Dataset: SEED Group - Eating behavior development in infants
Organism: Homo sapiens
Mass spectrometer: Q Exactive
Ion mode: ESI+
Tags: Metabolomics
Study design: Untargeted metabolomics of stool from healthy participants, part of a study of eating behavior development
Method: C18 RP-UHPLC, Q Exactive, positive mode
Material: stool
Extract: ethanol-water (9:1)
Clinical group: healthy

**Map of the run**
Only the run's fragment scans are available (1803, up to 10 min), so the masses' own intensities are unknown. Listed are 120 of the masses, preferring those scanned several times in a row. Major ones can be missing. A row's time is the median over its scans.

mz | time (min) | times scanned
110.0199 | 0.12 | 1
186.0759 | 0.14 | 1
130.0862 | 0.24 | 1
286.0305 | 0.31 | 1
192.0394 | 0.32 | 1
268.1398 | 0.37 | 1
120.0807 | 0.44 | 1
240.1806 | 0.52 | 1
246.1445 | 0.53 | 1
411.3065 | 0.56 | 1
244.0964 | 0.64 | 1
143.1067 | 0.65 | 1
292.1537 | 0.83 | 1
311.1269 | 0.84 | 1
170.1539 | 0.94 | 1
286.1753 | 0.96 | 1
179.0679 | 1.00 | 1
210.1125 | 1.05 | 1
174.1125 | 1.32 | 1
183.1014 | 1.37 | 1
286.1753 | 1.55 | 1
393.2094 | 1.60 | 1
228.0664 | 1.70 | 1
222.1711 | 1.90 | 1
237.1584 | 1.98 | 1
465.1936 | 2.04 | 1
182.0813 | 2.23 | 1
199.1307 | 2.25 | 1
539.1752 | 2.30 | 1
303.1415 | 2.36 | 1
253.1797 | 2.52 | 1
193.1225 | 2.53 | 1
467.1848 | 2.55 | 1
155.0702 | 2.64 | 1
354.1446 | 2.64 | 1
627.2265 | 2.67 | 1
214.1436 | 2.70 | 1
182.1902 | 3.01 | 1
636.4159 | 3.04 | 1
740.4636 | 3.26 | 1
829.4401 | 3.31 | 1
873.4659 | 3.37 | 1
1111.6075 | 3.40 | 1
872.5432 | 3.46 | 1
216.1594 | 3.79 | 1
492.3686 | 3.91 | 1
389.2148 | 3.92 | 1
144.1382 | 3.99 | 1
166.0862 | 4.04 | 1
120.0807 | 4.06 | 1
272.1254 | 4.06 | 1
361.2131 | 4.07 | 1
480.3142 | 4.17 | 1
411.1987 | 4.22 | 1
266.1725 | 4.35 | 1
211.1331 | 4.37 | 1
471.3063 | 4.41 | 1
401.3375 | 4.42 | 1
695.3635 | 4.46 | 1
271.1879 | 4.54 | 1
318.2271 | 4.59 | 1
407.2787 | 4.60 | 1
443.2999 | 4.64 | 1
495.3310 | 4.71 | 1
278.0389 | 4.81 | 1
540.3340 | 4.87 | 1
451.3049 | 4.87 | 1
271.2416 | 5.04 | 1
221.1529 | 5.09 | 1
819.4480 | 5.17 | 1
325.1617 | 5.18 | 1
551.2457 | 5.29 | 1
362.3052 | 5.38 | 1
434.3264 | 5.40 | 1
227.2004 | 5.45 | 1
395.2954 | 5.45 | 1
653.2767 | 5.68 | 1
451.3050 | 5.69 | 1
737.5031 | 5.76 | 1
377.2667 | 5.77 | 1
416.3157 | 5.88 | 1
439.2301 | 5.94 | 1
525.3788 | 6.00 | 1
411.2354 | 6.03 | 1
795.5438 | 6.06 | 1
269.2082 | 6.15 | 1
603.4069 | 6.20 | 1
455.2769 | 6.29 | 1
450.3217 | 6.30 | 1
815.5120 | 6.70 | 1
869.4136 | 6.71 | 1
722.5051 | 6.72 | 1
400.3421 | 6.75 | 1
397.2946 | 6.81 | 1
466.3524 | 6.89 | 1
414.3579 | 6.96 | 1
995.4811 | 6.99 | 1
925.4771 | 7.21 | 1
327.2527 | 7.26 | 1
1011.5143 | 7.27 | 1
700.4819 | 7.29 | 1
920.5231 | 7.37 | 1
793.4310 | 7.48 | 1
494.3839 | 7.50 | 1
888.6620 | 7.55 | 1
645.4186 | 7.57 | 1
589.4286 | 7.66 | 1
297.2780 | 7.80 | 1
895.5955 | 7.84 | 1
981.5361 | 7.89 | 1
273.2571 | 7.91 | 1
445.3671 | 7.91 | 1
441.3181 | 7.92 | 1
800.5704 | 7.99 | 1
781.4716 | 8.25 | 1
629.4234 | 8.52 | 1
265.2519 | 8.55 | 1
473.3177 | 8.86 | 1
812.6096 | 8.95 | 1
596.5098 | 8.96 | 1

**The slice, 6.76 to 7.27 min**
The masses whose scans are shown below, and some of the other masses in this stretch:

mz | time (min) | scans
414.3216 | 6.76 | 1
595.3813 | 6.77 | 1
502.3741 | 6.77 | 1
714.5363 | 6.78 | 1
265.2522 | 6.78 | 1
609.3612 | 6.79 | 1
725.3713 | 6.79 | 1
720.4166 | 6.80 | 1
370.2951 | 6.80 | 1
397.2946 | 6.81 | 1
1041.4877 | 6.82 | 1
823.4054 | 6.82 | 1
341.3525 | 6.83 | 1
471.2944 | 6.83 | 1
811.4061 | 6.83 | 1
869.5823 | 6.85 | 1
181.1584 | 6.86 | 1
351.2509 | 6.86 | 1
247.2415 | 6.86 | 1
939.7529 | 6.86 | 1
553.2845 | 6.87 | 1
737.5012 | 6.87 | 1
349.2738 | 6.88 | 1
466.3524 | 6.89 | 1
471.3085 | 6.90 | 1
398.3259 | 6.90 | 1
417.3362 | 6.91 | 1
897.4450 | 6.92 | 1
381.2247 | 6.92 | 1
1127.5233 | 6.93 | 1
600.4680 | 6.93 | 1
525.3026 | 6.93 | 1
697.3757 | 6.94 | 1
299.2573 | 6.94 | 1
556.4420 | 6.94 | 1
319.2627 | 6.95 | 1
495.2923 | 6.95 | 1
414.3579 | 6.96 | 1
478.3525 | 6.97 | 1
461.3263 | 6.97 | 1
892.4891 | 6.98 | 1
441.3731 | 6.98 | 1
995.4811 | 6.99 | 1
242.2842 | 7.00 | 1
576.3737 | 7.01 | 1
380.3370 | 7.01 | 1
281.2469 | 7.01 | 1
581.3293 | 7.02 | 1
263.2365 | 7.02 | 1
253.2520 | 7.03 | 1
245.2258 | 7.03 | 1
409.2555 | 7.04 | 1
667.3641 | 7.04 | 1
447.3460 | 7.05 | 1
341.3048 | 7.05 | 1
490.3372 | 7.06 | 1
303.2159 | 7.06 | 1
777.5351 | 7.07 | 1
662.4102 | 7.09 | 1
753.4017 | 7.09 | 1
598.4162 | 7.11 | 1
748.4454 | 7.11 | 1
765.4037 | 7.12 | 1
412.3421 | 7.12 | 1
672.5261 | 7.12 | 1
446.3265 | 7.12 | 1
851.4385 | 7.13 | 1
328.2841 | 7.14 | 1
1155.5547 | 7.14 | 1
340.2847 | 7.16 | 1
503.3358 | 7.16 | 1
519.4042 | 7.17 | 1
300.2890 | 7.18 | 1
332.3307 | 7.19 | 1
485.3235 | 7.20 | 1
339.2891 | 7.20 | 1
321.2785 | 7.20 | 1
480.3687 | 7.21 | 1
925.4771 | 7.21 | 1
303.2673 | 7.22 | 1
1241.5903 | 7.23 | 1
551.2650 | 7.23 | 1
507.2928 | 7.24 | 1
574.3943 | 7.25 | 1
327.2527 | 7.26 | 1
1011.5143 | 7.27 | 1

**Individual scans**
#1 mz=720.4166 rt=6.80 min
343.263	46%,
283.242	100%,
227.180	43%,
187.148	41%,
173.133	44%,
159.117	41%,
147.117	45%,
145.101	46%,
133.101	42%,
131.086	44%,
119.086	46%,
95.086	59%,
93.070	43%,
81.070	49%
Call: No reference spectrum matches. Candidate ion formulas, none certain: C35H62NO14+, score 0.42. Small ions: 173.133 C13H17+, 159.117 C12H15+, 147.117 C11H15+, 145.101 C11H13+, 133.101 C10H13+, 131.086 C10H11+, 119.086 C9H11+, 95.086 C7H11+, 93.070 C7H9+, 81.070 C6H9+.

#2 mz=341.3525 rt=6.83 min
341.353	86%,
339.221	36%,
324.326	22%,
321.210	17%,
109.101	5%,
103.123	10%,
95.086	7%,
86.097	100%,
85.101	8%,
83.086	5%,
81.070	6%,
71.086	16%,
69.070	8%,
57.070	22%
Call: C21H45N2O+; most likely C21H44N2O as [M+H]+. No structure assigned. Likely class: Fatty Acyls.
Ranked candidates for C21H44N2O [M+H]+:
N-(5-aminopentyl)hexadecanamide, CCCCCCCCCCCCCCCC(=O)NCCCCCN (in silico) (0.11)
something else (0.89)
Annotated peaks:
341.353 C21H45N2O+ precursor
324.326 C21H42NO+
109.101 C8H13+
103.123 C5H15N2+
95.086 C7H11+
86.097 C5H12N+
85.101 C6H13+
83.086 C6H11+
81.070 C6H9+
71.086 C5H11+
69.070 C5H9+
57.070 C4H9+

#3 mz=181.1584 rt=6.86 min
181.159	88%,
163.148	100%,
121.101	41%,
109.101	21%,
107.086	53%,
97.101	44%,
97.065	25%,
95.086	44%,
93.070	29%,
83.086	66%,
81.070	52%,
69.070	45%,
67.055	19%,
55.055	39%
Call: Ion formula C12H21O+; adduct and structure open.
Annotated peaks:
181.159 C12H21O+ precursor
163.148 C12H19+
109.101 C8H13+
107.086 C8H11+
97.101 C7H13+
97.065 C6H9O+
95.086 C7H11+
93.070 C7H9+
83.086 C6H11+
81.070 C6H9+
69.070 C5H9+
67.055 C5H7+
55.055 C4H7+

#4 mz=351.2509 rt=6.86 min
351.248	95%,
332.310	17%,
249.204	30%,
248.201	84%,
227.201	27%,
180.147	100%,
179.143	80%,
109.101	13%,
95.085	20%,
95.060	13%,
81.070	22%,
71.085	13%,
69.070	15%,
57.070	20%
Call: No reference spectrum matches. No confident formula. Small ions: 109.101 C8H13+, 95.085 C7H11+, 95.060 C5H7N2+, 81.070 C6H9+, 71.085 C5H11+, 69.070 C5H9+, 57.070 C4H9+.

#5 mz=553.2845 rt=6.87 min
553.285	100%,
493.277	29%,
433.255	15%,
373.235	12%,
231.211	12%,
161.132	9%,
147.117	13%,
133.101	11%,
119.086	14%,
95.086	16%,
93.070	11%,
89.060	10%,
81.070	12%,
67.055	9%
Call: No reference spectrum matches. No confident formula. Small ions: 161.132 C12H17+, 147.117 C11H15+, 133.101 C10H13+, 119.086 C9H11+, 95.086 C7H11+, 93.070 C7H9+, 89.060 C4H9O2+, 81.070 C6H9+, 67.055 C5H7+. Often a marker: 89.060 (polyethylene glycol unit); isomers are possible.

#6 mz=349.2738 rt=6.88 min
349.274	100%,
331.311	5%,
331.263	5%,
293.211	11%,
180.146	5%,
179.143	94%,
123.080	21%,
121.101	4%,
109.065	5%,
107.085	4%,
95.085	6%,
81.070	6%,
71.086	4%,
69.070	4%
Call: C22H37O3+; most likely C22H36O3 as [M+H]+. No structure assigned.
Ranked candidates for C22H36O3 [M+H]+:
12,15-Epoxy-13,14-dimethyleicosa-10,12,14-trienoic acid, CCCCCc1oc(C=CCCCCCCCCC(=O)O)c(C)c1C (0.53)
something else (0.47)
Annotated peaks:
349.274 C22H37O3+ precursor
331.263 C22H35O2+
293.211 C18H29O3+
179.143 C12H19O+
123.080 C8H11O+
109.065 C7H9O+
107.085 C8H11+
95.085 C7H11+
81.070 C6H9+
71.086 C5H11+

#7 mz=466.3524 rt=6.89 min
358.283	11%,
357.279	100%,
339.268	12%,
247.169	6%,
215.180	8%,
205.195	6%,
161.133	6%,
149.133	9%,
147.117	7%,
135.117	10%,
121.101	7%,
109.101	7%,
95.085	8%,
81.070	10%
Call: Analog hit: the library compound | CC(CCC(=O)O)C1CCC2C3C(O)CC4CC(OC(=O)CCC(=O)O)CCC4(C)C3CCC12C | [M+NH4]+ | delta -43.9898 | -CO2. (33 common, 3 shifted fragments) Likely C27H44O5, observed as [M+NH4]+. Reads as a carboxyl group missing. The formula is firmer than the structure.
Annotated peaks:
357.279 C24H37O2+
339.268 C24H35O+
247.169 C16H23O2+
215.180 C16H23+
205.195 C15H25+
161.133 C12H17+
149.133 C11H17+
147.117 C11H15+
135.117 C10H15+
109.101 C8H13+
95.085 C7H11+
81.070 C6H9+

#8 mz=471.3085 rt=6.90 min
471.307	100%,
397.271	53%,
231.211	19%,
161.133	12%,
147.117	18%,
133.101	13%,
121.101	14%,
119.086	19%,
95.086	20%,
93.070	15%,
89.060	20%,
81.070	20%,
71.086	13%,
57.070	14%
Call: Comes out with scan 7, and the two masses fit one molecule, C27H44O5, as [M+NH4]+ there and [M+Na]+ here. From this scan alone: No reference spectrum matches. No confident formula. Small ions: 161.133 C12H17+, 147.117 C11H15+, 133.101 C10H13+, 119.086 C9H11+, 95.086 C7H11+, 93.070 C7H9+, 89.060 C4H9O2+, 81.070 C6H9+, 71.086 C5H11+, 57.070 C4H9+. Often a marker: 89.060 (polyethylene glycol unit); isomers are possible.

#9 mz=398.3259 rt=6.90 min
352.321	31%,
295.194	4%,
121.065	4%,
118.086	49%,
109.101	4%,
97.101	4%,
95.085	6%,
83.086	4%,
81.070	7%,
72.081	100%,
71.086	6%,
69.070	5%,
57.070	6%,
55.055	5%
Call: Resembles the [M+H]+ spectrum of FA 18:2 amide of norvaline (m/z 380.3159); the precursor differs by +H2O. (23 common, 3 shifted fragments) Ion formula C23H44NO4+. Reads as water added: a hydrated form, or a less dehydrated ion of the same compound. The scaffold is a hypothesis.
Annotated peaks:
352.321 C22H42NO2+
118.086 C5H12NO2+
109.101 C8H13+
97.101 C7H13+
95.085 C7H11+
83.086 C6H11+
81.070 C6H9+
72.081 C4H10N+
71.086 C5H11+
69.070 C5H9+
57.070 C4H9+
55.055 C4H7+

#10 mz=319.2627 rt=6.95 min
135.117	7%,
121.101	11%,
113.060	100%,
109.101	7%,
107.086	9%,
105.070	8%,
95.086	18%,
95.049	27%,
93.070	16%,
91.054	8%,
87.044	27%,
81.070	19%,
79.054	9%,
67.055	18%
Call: Ion formula C21H35O2+; adduct and structure open.
Annotated peaks:
135.117 C10H15+
113.060 C6H9O2+
109.101 C8H13+
107.086 C8H11+
105.070 C8H9+
95.086 C7H11+
95.049 C6H7O+
93.070 C7H9+
91.054 C7H7+
87.044 C4H7O2+
81.070 C6H9+
79.054 C6H7+
67.055 C5H7+

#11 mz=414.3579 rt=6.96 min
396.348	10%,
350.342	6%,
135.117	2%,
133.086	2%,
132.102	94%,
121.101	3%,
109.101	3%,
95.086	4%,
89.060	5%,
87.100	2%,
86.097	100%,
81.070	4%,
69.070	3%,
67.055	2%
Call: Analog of 3-hydroxyhexadecanoyl leucine (CCCCCCCCCCCCCC(O)CC(=O)NC(CC(C)C)C(=O)O); mass difference +28.0313, +C2H4. 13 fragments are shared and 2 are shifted. So [M+H]+ of C24H47NO4. Suggests C2H4 more (chain two carbons longer, or two methyls).
Annotated peaks:
396.348 C24H46NO3+
350.342 C23H44NO+
135.117 C10H15+
132.102 C6H14NO2+
109.101 C8H13+
95.086 C7H11+
86.097 C5H12N+
81.070 C6H9+
69.070 C5H9+
67.055 C5H7+

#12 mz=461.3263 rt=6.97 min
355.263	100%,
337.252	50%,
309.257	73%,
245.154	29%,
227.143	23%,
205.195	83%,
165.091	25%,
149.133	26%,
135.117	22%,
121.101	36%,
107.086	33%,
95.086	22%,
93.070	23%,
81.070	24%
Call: C28H45O5+; most likely C28H44O5 as [M+H]+. No structure assigned. Likely class: Steroids and steroid derivatives.
Ranked candidates:
CC(CCC(=O)OCCOCCO)C1CCC2C3CCC4CC(O)CCC4(C)C3CC(=O)C12C as [M+H-H2O]+ (in silico) (0.12)
CCOC(=O)C1CCC2(C)C(CCC3C2CC(=O)C2(C)C(C(C)CCC(=O)OC)CCC32)C1 as [M+H]+ (0.10)
CC(CCC(=O)OCC=CCO)C1CCC2C3CCC4CC(O)CCC4(C)C3CC(=O)C12C as [M+H]+ (0.09)
CCOC(=O)CCC(C)C1CCC2C3CCC4CC(OC(C)=O)CCC4(C)C3CC(=O)C12C as [M+H]+ (0.03)
something else (0.66)
Annotated peaks:
355.263 C24H35O2+
309.257 C23H33+
245.154 C16H21O2+
227.143 C16H19O+
205.195 C15H25+
165.091 C10H13O2+
149.133 C11H17+
135.117 C10H15+
107.086 C8H11+
95.086 C7H11+
93.070 C7H9+
81.070 C6H9+

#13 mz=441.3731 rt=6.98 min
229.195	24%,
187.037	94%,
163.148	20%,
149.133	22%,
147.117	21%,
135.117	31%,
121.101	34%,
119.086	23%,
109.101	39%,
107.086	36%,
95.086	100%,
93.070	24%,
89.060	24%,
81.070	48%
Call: C30H49O2+; most likely C30H48O2 as [M+H]+. No structure assigned. Likely class: Prenol lipids.
Annotated peaks:
229.195 C17H25+
163.148 C12H19+
149.133 C11H17+
147.117 C11H15+
135.117 C10H15+
119.086 C9H11+
109.101 C8H13+
107.086 C8H11+
95.086 C7H11+
93.070 C7H9+
81.070 C6H9+

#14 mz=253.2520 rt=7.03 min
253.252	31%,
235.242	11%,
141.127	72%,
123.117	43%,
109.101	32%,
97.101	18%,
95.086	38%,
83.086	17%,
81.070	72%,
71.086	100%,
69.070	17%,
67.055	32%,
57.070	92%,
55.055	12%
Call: Ion formula C17H33O+; adduct and structure open. Likely class: Fatty Acyls.
Annotated peaks:
253.252 C17H33O+ precursor
235.242 C17H31+
141.127 C9H17O+
123.117 C9H15+
109.101 C8H13+
97.101 C7H13+
95.086 C7H11+
83.086 C6H11+
81.070 C6H9+
71.086 C5H11+
69.070 C5H9+
67.055 C5H7+
57.070 C4H9+
55.055 C4H7+

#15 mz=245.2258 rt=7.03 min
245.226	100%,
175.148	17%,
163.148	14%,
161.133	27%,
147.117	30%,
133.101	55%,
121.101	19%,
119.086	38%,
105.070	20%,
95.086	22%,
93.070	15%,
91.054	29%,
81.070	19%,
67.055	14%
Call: Ion formula C18H29+; adduct and structure open.
Annotated peaks:
245.226 C18H29+ precursor
175.148 C13H19+
163.148 C12H19+
161.133 C12H17+
147.117 C11H15+
133.101 C10H13+
119.086 C9H11+
105.070 C8H9+
95.086 C7H11+
93.070 C7H9+
91.054 C7H7+
81.070 C6H9+
67.055 C5H7+

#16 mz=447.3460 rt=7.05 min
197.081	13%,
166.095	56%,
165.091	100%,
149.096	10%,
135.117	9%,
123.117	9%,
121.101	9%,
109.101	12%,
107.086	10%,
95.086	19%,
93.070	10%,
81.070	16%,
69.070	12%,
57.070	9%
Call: Ion formula C28H47O4+; adduct and structure open.
Annotated peaks:
197.081 C10H13O4+
165.091 C10H13O2+
149.096 C10H13O+
135.117 C10H15+
123.117 C9H15+
109.101 C8H13+
107.086 C8H11+
95.086 C7H11+
93.070 C7H9+
81.070 C6H9+
69.070 C5H9+
57.070 C4H9+

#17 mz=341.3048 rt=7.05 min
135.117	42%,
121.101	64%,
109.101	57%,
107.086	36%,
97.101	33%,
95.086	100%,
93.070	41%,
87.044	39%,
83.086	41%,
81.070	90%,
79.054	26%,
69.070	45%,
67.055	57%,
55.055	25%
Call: C21H41O3+; most likely C21H40O3 as [M+H]+. No structure assigned.
Annotated peaks:
135.117 C10H15+
109.101 C8H13+
107.086 C8H11+
97.101 C7H13+
95.086 C7H11+
93.070 C7H9+
87.044 C4H7O2+
83.086 C6H11+
81.070 C6H9+
79.054 C6H7+
69.070 C5H9+
67.055 C5H7+
55.055 C4H7+

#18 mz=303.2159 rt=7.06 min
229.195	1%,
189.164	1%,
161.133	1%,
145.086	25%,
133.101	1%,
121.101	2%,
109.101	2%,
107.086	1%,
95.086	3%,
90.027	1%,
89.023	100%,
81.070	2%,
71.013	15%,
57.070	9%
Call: Tentatively dibutyl 2-butoxybutanedioate, CCCCOC(=O)CC(OCCCC)C(=O)OCCCC (C16H30O5, [M+H]+).
Ranked candidates for C16H30O5 [M+H]+:
dibutyl 2-butoxybutanedioate, CCCCOC(=O)CC(OCCCC)C(=O)OCCCC (0.60)
bis(2-methylpropyl) 2-(2-methylpropoxy)butanedioate, CC(C)COC(=O)CC(OCC(C)C)C(=O)OCC(C)C (0.09)
something else (0.31)
Annotated peaks:
145.086 C7H13O3+
89.023 C3H5O3+
71.013 C3H3O2+
57.070 C4H9+

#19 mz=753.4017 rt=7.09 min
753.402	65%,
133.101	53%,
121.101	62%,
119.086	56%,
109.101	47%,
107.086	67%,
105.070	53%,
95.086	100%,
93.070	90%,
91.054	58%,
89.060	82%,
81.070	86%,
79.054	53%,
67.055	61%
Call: Best formula C39H60O14 as [M+H]+; not identified further.
Annotated peaks:
753.402 C39H61O14+ precursor
133.101 C10H13+
119.086 C9H11+
109.101 C8H13+
107.086 C8H11+
105.070 C8H9+
95.086 C7H11+
93.070 C7H9+
91.054 C7H7+
89.060 C4H9O2+
81.070 C6H9+
79.054 C6H7+
67.055 C5H7+

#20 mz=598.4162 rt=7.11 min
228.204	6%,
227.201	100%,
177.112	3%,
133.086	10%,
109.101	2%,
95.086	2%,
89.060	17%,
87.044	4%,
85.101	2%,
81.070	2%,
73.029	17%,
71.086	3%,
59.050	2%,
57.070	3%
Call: C29H60NO11+; most likely C29H56O11 as [M+NH4]+. No structure assigned.
Annotated peaks:
227.201 C14H27O2+
133.086 C6H13O3+
89.060 C4H9O2+
73.029 C3H5O2+

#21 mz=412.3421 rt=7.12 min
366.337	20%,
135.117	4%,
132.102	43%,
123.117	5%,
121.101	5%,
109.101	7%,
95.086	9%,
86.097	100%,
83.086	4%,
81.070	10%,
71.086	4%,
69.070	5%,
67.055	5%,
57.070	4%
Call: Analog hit: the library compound | CCCCCCCCCCCCCCC(=O)NC(CC(C)C)C(=O)O | [M+H]+ | delta +56.0262 | +C3H4O. (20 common, 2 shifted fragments) Ion C24H46NO4+, neutral C24H45NO4. The link is tentative.
Annotated peaks:
366.337 C23H44NO2+
135.117 C10H15+
132.102 C6H14NO2+
123.117 C9H15+
109.101 C8H13+
95.086 C7H11+
86.097 C5H12N+
83.086 C6H11+
81.070 C6H9+
71.086 C5H11+
69.070 C5H9+
67.055 C5H7+
57.070 C4H9+

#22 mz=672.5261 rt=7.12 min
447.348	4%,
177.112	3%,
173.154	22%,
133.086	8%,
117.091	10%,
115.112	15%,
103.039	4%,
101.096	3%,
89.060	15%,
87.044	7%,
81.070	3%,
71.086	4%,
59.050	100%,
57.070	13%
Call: C34H74NO11+; most likely C34H70O11 as [M+NH4]+. No structure assigned. Likely class: Organooxygen compounds.
Ranked candidates for C34H70O11 [M+NH4]+:
CCCCOC(C)COC(C)COC(C)COC(C)COC(C)COC(C)COC(C)COC(C)COC(C)COC(C)CO (0.20)
CCCCOCC(C)OCC(C)OCC(C)OCC(C)OCC(C)OCC(C)OCC(C)OCC(C)OCC(C)OCC(C)O (in silico) (0.18)
something else (0.62)
Annotated peaks:
173.154 C10H21O2+
133.086 C6H13O3+
117.091 C6H13O2+
115.112 C7H15O+
89.060 C4H9O2+
87.044 C4H7O2+
71.086 C5H11+
59.050 C3H7O+
57.070 C4H9+

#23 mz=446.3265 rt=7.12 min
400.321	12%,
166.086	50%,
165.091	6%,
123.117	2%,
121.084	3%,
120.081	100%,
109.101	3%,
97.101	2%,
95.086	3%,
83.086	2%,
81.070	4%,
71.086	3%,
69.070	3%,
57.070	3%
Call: Ion formula C27H44NO4+; adduct and structure open.
Annotated peaks:
400.321 C26H42NO2+
166.086 C9H12NO2+
165.091 C10H13O2+
120.081 C8H10N+

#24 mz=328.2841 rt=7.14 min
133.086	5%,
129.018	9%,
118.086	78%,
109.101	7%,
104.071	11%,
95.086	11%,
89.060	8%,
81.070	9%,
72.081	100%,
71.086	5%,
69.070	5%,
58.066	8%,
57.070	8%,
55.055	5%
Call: C19H38NO3+; most likely C19H37NO3 as [M+H]+. No structure assigned. Likely class: Carboxylic acids and derivatives.
Annotated peaks:
118.086 C5H12NO2+
109.101 C8H13+
104.071 C4H10NO2+
95.086 C7H11+
81.070 C6H9+
72.081 C4H10N+
71.086 C5H11+
69.070 C5H9+
58.066 C3H8N+
57.070 C4H9+
55.055 C4H7+

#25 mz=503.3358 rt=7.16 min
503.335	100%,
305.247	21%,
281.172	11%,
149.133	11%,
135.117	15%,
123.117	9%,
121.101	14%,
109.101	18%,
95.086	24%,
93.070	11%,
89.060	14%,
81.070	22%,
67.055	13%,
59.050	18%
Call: Best ion formula, uncertain: C30H47O6+.
Annotated peaks:
503.335 C30H47O6+ precursor
305.247 C20H33O2+
149.133 C11H17+
135.117 C10H15+
123.117 C9H15+
109.101 C8H13+
95.086 C7H11+
93.070 C7H9+
81.070 C6H9+
67.055 C5H7+
59.050 C3H7O+

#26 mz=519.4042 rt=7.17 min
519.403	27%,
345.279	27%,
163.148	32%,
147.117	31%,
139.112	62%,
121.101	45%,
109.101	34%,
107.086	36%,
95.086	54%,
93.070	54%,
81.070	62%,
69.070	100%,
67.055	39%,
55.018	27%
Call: C32H55O5+; most likely C32H54O5 as [M+H]+. No structure assigned.
Annotated peaks:
519.403 C32H55O5+ precursor
345.279 C23H37O2+
163.148 C12H19+
147.117 C11H15+
139.112 C9H15O+
109.101 C8H13+
107.086 C8H11+
95.086 C7H11+
93.070 C7H9+
81.070 C6H9+
69.070 C5H9+
67.055 C5H7+
55.018 C3H3O+

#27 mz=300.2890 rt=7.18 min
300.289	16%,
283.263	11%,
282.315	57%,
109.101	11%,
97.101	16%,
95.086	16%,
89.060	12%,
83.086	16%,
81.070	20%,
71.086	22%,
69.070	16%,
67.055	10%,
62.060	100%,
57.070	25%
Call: N-acylethanolamine; NAE 16:0; C18H37NO2; [M+H]+.
Annotated peaks:
300.289 C18H38NO2+ precursor
283.263 C18H35O2+
109.101 C8H13+
97.101 C7H13+
95.086 C7H11+
83.086 C6H11+
81.070 C6H9+
71.086 C5H11+
69.070 C5H9+
67.055 C5H7+
62.060 C2H8NO+
57.070 C4H9+

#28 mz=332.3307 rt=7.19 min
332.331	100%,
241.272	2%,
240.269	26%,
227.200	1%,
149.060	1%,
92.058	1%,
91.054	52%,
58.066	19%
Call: [M]+ of C23H42N: Benzyl-dimethyl-tetradecylammonium, CCCCCCCCCCCCCC[N+](C)(C)Cc1ccccc1, or an isomer much like it. Likely class: Benzene and substituted derivatives.
Annotated peaks:
332.331 C23H42N+ precursor
240.269 C16H34N+
91.054 C7H7+
58.066 C3H8N+

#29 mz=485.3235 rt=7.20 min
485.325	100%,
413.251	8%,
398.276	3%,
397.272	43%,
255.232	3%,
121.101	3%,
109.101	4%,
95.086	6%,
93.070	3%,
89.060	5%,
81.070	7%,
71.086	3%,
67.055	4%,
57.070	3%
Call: [M+Na]+ of C28H46O5; a weak lead is CC(CCC(=O)OCC=CCO)C1CCC2C3CCC4CC(O)CCC4(C)C3CC(O)C12C or something close to it. Another ion of the same compound would help confirm this.
Annotated peaks:
485.325 C28H46NaO5+ precursor
255.232 C16H31O2+
109.101 C8H13+
95.086 C7H11+
93.070 C7H9+
81.070 C6H9+
71.086 C5H11+
67.055 C5H7+
57.070 C4H9+

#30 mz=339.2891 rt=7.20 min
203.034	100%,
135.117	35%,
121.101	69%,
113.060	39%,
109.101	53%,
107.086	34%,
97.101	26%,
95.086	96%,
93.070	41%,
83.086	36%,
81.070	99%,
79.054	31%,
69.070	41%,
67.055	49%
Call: Ion formula C21H39O3+; adduct and structure open.
Ranked candidates for C21H38O3 [M+H]+:
1,2-dihydroxyhenicosa-12,15-dien-4-one, CCCCCC=CCC=CCCCCCCCC(=O)CC(O)CO (0.13)
something else (0.87)
Annotated peaks:
135.117 C10H15+
113.060 C6H9O2+
109.101 C8H13+
107.086 C8H11+
97.101 C7H13+
95.086 C7H11+
93.070 C7H9+
83.086 C6H11+
81.070 C6H9+
79.054 C6H7+
69.070 C5H9+
67.055 C5H7+

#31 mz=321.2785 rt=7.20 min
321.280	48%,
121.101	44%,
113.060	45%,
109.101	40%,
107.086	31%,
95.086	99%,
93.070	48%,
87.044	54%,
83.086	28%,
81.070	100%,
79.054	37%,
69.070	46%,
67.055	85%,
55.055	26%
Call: Ion formula C21H37O2+; adduct and structure open.
Annotated peaks:
321.280 C21H37O2+ precursor
113.060 C6H9O2+
109.101 C8H13+
107.086 C8H11+
95.086 C7H11+
93.070 C7H9+
87.044 C4H7O2+
83.086 C6H11+
81.070 C6H9+
79.054 C6H7+
69.070 C5H9+
67.055 C5H7+
55.055 C4H7+

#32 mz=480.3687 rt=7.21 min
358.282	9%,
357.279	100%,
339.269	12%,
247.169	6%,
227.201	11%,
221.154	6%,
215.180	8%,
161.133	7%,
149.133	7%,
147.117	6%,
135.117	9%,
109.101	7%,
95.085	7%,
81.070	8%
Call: Elutes with scan 29, and together they fit one molecule, C28H46O5, as [M+Na]+ there and [M+NH4]+ here. That would make the ion C28H50NO5+.

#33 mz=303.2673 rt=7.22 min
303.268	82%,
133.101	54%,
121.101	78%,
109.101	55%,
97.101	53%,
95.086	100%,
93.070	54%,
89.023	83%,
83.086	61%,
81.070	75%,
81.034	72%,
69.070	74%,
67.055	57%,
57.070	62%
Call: Ion formula C21H35O+; adduct and structure open.
Annotated peaks:
303.268 C21H35O+ precursor
133.101 C10H13+
109.101 C8H13+
97.101 C7H13+
95.086 C7H11+
93.070 C7H9+
83.086 C6H11+
81.070 C6H9+
81.034 C5H5O+
69.070 C5H9+
67.055 C5H7+
57.070 C4H9+

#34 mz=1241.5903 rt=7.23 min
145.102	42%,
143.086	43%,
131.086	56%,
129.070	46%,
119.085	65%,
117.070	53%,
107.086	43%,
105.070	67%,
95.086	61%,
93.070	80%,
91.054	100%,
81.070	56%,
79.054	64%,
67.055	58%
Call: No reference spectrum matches. No confident formula. Small ions: 145.102 C11H13+, 143.086 C11H11+, 131.086 C10H11+, 129.070 C10H9+, 119.085 C9H11+, 117.070 C9H9+, 107.086 C8H11+, 105.070 C8H9+, 95.086 C7H11+, 93.070 C7H9+, 91.054 C7H7+, 81.070 C6H9+, 79.054 C6H7+, 67.055 C5H7+. Often a marker: 91.054 (benzyl or tropylium); isomers are possible.

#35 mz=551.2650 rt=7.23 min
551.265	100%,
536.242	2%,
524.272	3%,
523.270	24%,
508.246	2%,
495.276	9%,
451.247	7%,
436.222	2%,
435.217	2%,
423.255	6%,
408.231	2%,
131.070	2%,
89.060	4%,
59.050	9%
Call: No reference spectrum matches. Candidate ion formulas, none certain: C32H39O8+, score 0.25. Neutral losses: CO to 523.270. Small ions: 89.060 C4H9O2+, 59.050 C3H7O+. Often a marker: 89.060 (polyethylene glycol unit); isomers are possible.

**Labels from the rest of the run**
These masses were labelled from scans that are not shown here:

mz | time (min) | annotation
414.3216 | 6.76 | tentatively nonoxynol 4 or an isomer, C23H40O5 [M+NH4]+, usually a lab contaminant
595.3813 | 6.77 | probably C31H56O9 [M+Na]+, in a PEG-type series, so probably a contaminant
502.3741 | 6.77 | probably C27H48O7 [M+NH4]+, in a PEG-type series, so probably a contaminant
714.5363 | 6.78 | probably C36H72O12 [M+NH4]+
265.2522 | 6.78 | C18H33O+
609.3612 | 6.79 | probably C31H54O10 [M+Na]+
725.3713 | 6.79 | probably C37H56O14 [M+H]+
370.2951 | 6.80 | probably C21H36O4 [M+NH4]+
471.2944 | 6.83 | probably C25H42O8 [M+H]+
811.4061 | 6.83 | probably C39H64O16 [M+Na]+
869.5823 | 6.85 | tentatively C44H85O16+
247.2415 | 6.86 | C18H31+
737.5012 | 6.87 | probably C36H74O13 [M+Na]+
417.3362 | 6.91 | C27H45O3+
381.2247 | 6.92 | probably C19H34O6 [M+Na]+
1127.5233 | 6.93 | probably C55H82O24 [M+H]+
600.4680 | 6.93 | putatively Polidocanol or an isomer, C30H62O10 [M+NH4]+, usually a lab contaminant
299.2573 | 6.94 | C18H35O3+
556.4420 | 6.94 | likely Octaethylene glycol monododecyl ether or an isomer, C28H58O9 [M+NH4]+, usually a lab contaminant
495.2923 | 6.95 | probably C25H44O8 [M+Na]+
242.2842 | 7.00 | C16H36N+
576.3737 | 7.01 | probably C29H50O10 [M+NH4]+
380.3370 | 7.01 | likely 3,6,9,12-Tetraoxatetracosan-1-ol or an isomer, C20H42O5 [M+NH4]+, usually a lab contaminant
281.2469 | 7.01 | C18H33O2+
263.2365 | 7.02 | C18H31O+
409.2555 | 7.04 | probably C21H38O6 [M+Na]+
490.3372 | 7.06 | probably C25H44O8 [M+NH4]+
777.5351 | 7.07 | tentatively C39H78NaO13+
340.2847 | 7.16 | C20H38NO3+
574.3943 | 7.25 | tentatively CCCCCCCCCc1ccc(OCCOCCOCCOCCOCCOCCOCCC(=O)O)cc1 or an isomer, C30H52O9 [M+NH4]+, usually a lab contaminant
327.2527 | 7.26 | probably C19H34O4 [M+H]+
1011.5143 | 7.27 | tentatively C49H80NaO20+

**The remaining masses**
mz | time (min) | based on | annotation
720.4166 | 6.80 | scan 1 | unknown
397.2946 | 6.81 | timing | probably [M+H]+ of the molecule that gives 414.3216 (tentatively nonoxynol 4 or an isomer), usually a lab contaminant
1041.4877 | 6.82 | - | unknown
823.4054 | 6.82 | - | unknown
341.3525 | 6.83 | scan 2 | probably C21H44N2O [M+H]+
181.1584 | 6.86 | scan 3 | C12H21O+
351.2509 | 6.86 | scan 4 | unknown
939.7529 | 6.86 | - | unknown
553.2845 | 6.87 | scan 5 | unknown
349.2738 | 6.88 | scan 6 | probably C22H36O3 [M+H]+
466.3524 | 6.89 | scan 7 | probably C27H44O5 [M+NH4]+
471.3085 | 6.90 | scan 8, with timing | probably [M+Na]+ of the molecule that gives 466.3524 (C27H44O5)
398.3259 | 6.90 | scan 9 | C23H44NO4+
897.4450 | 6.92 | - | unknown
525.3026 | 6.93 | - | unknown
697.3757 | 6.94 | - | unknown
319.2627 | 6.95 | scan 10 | C21H35O2+
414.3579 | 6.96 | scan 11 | probably C24H47NO4 [M+H]+
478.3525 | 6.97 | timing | probably [M+NH4]+ of the molecule that gives 461.3263 (C28H44O5)
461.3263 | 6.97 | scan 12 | probably C28H44O5 [M+H]+
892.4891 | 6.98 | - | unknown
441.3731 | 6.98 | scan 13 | probably C30H48O2 [M+H]+
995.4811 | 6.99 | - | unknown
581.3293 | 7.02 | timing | probably [M+Na]+ of the molecule that gives 576.3737 (C29H50O10)
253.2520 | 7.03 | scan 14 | C17H33O+
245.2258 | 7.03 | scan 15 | C18H29+
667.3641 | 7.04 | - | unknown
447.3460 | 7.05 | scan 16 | C28H47O4+
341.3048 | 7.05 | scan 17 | probably C21H40O3 [M+H]+
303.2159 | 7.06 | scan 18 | tentatively dibutyl 2-butoxybutanedioate, C16H30O5 [M+H]+, usually a lab contaminant
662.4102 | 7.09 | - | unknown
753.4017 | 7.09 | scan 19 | probably C39H60O14 [M+H]+
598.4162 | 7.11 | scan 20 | probably C29H56O11 [M+NH4]+
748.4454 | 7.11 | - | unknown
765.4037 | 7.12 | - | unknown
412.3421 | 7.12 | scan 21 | probably C24H45NO4 [M+H]+
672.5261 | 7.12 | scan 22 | probably C34H70O11 [M+NH4]+
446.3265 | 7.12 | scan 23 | C27H44NO4+
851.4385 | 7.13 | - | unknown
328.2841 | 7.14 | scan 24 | probably C19H37NO3 [M+H]+
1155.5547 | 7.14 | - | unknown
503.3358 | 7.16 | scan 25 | tentatively C30H47O6+
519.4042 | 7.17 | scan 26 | probably C32H54O5 [M+H]+
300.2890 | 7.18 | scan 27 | NAE 16:0, C18H37NO2 [M+H]+
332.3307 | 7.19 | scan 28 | Benzyl-dimethyl-tetradecylammonium or an isomer, C23H42N [M]+, usually a lab contaminant
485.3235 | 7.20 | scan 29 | tentatively CC(CCC(=O)OCC=CCO)C1CCC2C3CCC4CC(O)CCC4(C)C3CC(O)C12C or an isomer, C28H46O5 [M+Na]+
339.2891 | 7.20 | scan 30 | C21H39O3+
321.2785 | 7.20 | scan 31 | C21H37O2+
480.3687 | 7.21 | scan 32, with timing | probably [M+NH4]+ of the molecule that gives 485.3235 (C28H46O5)
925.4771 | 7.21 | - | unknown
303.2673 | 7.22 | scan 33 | C21H35O+
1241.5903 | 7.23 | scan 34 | unknown
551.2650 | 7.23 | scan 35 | unknown
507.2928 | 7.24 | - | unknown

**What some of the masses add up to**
- At 6.76 min, 2 masses probably come from one molecule, tentatively nonoxynol 4 or an isomer (C23H40O5), usually a lab contaminant: 414.3216 [M+NH4]+ and 397.2946 [M+H]+.
- At 6.89 min, 2 masses probably come from one molecule, C27H44O5: 466.3524 [M+NH4]+ and 471.3085 [M+Na]+.
- At 6.97 min, 2 masses probably come from one molecule, C28H44O5: 461.3263 [M+H]+ and 478.3525 [M+NH4]+.
- At 7.01 min, 2 masses probably come from one molecule, C29H50O10: 576.3737 [M+NH4]+ and 581.3293 [M+Na]+.
- At 7.20 min, 2 masses probably come from one molecule, tentatively CC(CCC(=O)OCC=CCO)C1CCC2C3CCC4CC(O)CCC4(C)C3CC(O)C12C or an isomer (C28H46O5): 485.3235 [M+Na]+ and 480.3687 [M+NH4]+.